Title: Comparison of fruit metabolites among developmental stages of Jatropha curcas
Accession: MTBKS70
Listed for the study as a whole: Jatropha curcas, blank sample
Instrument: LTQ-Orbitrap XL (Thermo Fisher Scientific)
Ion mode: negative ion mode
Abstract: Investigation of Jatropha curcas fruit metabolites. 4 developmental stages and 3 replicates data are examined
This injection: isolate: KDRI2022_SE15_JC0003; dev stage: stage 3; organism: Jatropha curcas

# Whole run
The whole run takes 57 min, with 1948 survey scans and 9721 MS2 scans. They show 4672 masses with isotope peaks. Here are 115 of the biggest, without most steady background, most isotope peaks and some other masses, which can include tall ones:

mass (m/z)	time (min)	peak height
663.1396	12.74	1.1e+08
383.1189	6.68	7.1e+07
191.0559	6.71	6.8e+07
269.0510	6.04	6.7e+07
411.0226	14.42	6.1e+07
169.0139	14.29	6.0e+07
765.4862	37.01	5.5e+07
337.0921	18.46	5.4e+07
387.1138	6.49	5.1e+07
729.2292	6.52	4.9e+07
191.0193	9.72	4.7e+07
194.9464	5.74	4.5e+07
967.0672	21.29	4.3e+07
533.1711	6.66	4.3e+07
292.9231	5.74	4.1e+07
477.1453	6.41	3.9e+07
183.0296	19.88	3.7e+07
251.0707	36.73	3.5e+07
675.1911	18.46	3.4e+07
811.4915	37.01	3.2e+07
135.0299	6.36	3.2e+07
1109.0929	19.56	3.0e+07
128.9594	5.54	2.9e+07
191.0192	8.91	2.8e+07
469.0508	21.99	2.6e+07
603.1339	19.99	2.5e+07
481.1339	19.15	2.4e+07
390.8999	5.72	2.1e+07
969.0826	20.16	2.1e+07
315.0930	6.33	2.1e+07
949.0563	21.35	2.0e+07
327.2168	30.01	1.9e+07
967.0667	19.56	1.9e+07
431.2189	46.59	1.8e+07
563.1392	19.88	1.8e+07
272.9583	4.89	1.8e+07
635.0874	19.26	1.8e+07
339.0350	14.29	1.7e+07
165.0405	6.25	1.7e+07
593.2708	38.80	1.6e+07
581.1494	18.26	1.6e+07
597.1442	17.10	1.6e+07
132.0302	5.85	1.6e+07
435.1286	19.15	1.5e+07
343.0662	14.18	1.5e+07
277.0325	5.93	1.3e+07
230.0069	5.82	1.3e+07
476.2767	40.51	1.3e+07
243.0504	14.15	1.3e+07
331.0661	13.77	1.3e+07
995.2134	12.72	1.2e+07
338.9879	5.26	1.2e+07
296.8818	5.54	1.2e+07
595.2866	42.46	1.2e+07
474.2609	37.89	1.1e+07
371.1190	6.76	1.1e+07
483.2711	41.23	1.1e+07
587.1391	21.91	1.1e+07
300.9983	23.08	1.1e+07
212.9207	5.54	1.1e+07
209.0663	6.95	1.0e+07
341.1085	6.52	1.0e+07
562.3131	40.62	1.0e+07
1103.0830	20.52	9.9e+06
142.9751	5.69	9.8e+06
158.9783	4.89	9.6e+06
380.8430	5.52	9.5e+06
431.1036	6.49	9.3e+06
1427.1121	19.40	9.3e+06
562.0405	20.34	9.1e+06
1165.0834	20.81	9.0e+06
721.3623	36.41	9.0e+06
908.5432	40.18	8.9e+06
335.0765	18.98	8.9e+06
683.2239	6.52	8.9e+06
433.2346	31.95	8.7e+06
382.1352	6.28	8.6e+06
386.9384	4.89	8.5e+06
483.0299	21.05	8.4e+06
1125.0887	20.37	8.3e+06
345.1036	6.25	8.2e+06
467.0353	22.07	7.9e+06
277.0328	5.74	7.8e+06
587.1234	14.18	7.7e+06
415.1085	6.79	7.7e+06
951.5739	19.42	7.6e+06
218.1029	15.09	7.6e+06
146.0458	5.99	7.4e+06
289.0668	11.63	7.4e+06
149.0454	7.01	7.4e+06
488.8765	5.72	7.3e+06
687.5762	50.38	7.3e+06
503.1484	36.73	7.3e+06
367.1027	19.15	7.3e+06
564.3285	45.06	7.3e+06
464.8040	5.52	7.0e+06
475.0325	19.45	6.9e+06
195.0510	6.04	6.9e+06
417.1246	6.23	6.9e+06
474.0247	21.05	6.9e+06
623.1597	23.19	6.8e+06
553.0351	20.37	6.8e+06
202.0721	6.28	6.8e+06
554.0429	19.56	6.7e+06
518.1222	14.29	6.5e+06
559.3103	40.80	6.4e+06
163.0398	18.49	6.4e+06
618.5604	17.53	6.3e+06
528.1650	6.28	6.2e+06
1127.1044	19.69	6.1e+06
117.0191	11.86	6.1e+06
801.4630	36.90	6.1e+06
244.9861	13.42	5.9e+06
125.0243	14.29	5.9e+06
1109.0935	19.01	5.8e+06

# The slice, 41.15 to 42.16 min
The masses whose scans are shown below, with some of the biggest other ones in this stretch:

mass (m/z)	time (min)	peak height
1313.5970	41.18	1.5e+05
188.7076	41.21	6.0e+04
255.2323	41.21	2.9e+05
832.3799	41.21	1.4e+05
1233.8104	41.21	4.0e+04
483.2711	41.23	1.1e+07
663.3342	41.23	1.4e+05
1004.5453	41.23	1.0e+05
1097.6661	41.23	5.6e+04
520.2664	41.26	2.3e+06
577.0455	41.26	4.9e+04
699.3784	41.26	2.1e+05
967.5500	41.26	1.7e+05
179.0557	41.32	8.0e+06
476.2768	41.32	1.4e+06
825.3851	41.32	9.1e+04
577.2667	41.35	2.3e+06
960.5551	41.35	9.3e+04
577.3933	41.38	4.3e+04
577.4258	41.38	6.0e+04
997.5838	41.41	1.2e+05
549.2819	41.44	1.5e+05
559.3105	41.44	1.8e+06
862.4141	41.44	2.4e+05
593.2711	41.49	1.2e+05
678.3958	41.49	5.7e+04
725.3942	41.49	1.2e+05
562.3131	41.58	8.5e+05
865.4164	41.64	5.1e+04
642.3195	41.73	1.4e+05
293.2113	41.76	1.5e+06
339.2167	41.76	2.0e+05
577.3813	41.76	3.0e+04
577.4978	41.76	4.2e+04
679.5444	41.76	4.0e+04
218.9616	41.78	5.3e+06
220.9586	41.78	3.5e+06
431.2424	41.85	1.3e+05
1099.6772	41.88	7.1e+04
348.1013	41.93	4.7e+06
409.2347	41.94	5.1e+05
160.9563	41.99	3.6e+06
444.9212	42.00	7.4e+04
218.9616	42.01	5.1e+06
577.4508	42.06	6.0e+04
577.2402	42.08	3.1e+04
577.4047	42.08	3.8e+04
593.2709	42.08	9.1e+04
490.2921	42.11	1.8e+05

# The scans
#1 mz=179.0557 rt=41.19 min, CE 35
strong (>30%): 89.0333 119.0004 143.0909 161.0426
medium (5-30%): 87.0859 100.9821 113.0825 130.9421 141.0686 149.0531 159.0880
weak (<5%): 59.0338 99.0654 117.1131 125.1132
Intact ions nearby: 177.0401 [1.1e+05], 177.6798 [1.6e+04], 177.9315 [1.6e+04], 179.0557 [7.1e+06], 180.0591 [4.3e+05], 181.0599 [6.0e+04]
Tentative composition C6H11O6-. Another ion of the same compound would help confirm this. Some main peaks are unassigned, so the spectrum may be mixed.

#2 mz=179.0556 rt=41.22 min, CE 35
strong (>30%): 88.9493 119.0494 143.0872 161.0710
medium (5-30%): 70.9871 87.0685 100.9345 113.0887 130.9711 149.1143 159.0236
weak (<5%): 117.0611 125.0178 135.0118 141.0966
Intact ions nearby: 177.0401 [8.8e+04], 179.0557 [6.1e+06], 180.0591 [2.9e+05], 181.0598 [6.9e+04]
Tentative composition C6H11O6-. Another ion of the same compound would help confirm this. Some main peaks are unassigned, so the spectrum may be mixed.

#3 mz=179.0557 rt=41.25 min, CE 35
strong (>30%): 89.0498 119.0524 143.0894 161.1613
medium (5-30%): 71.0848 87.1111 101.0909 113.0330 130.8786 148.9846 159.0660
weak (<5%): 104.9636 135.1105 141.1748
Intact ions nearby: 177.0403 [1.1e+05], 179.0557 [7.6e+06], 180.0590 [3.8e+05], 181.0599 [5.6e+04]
Tentative composition C6H11O6-. Another ion of the same compound would help confirm this. Some main peaks are unassigned, so the spectrum may be mixed.

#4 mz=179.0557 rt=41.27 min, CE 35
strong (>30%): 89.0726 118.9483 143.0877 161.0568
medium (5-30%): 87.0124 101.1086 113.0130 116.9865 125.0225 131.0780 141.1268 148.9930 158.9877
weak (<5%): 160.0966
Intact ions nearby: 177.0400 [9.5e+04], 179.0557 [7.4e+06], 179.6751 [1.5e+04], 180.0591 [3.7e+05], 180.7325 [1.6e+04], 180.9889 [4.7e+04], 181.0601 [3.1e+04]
Tentative composition C6H11O6-. Another ion of the same compound would help confirm this. Some main peaks are unassigned, so the spectrum may be mixed.

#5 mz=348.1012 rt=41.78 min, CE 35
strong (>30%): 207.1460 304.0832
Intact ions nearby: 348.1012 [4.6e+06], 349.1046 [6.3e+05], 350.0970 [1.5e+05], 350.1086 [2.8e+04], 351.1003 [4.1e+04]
Tentative composition C16H18N3O4S-. This scan alone may not settle the call. Some main peaks are unassigned, so the spectrum may be mixed.

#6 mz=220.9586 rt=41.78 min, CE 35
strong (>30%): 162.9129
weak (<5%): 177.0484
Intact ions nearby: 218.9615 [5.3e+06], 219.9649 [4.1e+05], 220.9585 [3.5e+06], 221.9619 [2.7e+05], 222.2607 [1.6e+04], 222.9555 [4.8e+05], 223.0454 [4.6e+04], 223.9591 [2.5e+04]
Composition C8H5Cl2O3-; not identified further. The selected precursor is its M+2 isotope peak.

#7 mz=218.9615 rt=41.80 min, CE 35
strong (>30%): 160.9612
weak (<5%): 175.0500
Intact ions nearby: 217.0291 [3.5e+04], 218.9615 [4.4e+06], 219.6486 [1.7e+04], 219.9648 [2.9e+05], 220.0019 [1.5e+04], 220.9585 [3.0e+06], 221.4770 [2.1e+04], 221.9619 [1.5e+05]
Composition C8H5Cl2O3-; not identified further. Some main peaks are unassigned, so the spectrum may be mixed.

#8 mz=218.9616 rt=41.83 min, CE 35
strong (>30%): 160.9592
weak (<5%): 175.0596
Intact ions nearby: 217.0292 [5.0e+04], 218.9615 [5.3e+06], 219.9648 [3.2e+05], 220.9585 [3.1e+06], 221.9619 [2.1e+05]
Composition C8H5Cl2O3-; not identified further. This scan alone may not settle the call. Some main peaks are unassigned, so the spectrum may be mixed.

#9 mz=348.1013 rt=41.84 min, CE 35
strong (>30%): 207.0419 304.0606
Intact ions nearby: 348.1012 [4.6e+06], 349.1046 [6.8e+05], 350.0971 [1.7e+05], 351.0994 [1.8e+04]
[M-H]- of C16H19N3O4S; a weak lead is Ampicillin, CC1(C)SC2C(NC(=O)C(N)c3ccccc3)C(=O)N2C1C(=O)O or something close to it. This scan alone may not settle the call. Estimated probability 0.56.
Peak assignments:
- 207.0419: C9H7N2O4- (loss of C7H11NS)

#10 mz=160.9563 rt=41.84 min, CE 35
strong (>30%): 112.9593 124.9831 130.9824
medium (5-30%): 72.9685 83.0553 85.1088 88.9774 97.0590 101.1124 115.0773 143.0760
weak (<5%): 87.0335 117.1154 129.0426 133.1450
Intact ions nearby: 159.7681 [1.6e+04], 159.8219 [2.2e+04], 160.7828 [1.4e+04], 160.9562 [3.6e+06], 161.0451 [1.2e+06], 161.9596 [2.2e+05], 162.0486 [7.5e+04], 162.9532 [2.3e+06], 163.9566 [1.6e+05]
Composition C6H3Cl2O-; not identified further. This scan alone may not settle the call. Some main peaks are unassigned, so the spectrum may be mixed.

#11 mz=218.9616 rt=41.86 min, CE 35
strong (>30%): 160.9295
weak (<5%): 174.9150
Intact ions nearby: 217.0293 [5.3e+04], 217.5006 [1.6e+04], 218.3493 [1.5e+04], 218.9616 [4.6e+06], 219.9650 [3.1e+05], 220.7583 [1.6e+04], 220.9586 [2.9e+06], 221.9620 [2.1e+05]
Tentative composition C8H5Cl2O3-. This scan alone may not settle the call. Some main peaks are unassigned, so the spectrum may be mixed.

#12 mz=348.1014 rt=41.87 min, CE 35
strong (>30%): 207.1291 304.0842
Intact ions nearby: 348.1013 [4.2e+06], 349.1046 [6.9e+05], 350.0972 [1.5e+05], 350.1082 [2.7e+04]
Tentative composition C16H18N3O4S-. This scan alone may not settle the call. Some main peaks are unassigned, so the spectrum may be mixed.

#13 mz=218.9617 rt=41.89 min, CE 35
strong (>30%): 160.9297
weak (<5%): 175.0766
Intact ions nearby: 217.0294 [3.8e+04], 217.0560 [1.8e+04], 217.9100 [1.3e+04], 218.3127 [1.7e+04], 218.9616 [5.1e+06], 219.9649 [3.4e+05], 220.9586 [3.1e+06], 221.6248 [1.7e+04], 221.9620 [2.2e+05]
Tentative composition C8H5Cl2O3-. This scan alone may not settle the call. Some main peaks are unassigned, so the spectrum may be mixed.

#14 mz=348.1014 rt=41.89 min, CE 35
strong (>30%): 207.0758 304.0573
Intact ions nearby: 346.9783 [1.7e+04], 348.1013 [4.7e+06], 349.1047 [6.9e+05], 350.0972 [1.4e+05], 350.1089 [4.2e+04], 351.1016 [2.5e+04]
[M-H]- of C16H19N3O4S; a weak lead is Ampicillin, CC1(C)SC2C(NC(=O)C(N)c3ccccc3)C(=O)N2C1C(=O)O or something close to it. This scan alone may not settle the call. Estimated probability 0.56.
Peak assignments:
- 207.0758: C10H11N2O3- (loss of C6H7NOS)

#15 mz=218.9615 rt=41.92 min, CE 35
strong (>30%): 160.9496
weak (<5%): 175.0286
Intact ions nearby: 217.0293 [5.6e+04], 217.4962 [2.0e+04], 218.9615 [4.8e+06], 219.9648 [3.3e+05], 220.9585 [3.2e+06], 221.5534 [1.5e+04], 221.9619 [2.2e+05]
Tentative composition C8H5Cl2O3-. Some main peaks are unassigned, so the spectrum may be mixed.

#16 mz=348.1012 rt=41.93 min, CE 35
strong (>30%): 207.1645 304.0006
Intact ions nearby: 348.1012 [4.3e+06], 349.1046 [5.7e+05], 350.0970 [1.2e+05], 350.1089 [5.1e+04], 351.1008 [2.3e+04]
Tentative composition C16H18N3O4S-. This scan alone may not settle the call. Some main peaks are unassigned, so the spectrum may be mixed.

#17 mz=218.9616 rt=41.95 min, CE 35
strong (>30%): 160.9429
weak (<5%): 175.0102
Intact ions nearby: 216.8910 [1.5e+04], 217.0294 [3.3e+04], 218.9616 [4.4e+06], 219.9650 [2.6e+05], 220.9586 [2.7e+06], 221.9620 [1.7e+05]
Tentative composition C8H5Cl2O3-. This scan alone may not settle the call. Some main peaks are unassigned, so the spectrum may be mixed.

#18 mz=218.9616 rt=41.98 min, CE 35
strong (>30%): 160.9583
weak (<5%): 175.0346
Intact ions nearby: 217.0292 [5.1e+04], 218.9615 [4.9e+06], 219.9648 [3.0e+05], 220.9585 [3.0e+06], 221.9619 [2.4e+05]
Composition C8H5Cl2O3-; not identified further. Some main peaks are unassigned, so the spectrum may be mixed.

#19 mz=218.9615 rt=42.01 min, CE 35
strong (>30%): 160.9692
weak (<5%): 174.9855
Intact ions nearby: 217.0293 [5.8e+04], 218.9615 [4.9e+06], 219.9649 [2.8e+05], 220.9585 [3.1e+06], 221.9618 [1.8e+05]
Tentative composition C8H5Cl2O3-. Some main peaks are unassigned, so the spectrum may be mixed.

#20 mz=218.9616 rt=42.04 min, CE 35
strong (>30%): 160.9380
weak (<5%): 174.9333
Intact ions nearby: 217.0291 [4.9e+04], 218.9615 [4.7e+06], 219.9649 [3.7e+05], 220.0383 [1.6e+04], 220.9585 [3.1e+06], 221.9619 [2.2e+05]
Composition C8H5Cl2O3-; not identified further. This scan alone may not settle the call. Some main peaks are unassigned, so the spectrum may be mixed.

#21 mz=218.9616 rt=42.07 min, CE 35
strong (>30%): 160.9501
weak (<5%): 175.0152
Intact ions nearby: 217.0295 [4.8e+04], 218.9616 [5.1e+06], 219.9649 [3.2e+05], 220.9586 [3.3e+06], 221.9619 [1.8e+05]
Composition C8H5Cl2O3-; not identified further. This scan alone may not settle the call. Some main peaks are unassigned, so the spectrum may be mixed.

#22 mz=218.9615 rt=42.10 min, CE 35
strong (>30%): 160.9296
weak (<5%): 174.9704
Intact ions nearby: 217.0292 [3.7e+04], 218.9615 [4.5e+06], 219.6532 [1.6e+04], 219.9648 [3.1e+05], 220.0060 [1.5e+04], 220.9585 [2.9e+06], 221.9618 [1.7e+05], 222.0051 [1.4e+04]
C8H5Cl2O3-; most likely C8H6Cl2O3 as [M-H]-. No structure assigned. Some main peaks are unassigned, so the spectrum may be mixed.

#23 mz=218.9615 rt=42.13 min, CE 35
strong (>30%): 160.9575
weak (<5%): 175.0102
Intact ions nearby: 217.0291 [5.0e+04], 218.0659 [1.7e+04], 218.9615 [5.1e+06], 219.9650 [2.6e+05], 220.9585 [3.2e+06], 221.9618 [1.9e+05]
[M-H]- of C8H6Cl2O3; a weak lead is 2,4-Dichlorophenoxyacetic acid, O=C(O)COc1ccc(Cl)cc1Cl or something close to it. Estimated probability 0.66.
Candidates for C8H6Cl2O3 [M-H]-, with the chance of each:
- 2,4-Dichlorophenoxyacetic acid, O=C(O)COc1ccc(Cl)cc1Cl (0.35)
- something else (0.65)
Peak assignments:
- 160.9575: C6H3Cl2O- (loss of C2H2O2)

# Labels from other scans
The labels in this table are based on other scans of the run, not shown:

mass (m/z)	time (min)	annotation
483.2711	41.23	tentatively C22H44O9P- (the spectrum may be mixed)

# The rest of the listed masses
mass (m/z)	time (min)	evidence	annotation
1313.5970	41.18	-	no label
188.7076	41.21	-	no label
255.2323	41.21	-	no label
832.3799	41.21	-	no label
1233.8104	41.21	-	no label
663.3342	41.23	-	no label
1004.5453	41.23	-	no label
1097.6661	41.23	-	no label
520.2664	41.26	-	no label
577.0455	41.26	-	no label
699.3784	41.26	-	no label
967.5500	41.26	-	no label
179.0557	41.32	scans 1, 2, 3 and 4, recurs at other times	tentatively C6H11O6- (the spectrum may be mixed) (perhaps background, or a peak's tail)
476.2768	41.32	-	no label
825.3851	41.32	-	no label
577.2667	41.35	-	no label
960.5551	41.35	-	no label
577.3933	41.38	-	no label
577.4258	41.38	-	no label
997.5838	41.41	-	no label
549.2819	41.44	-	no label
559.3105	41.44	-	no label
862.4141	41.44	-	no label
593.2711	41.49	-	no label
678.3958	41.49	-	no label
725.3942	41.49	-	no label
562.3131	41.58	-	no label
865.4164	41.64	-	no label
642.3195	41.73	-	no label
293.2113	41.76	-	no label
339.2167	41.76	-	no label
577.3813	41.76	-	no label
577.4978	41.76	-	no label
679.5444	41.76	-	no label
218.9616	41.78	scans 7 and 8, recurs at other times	probably C8H5Cl2O3- (the spectrum may be mixed) (perhaps background, or a peak's tail)
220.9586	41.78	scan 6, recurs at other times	perhaps an isotope peak of C8H5Cl2O3- (perhaps background, or a peak's tail)
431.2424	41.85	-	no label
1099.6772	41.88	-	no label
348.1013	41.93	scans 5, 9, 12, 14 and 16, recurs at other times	tentatively Ampicillin or an isomer, C16H19N3O4S [M-H]- (perhaps background, or a peak's tail)
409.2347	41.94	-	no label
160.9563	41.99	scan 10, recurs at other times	probably C6H3Cl2O- (the spectrum may be mixed) (perhaps background, or a peak's tail)
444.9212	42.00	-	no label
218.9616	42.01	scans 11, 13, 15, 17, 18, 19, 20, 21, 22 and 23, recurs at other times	tentatively 2,4-Dichlorophenoxyacetic acid or an isomer, C8H6Cl2O3 [M-H]- (perhaps background, or a peak's tail)
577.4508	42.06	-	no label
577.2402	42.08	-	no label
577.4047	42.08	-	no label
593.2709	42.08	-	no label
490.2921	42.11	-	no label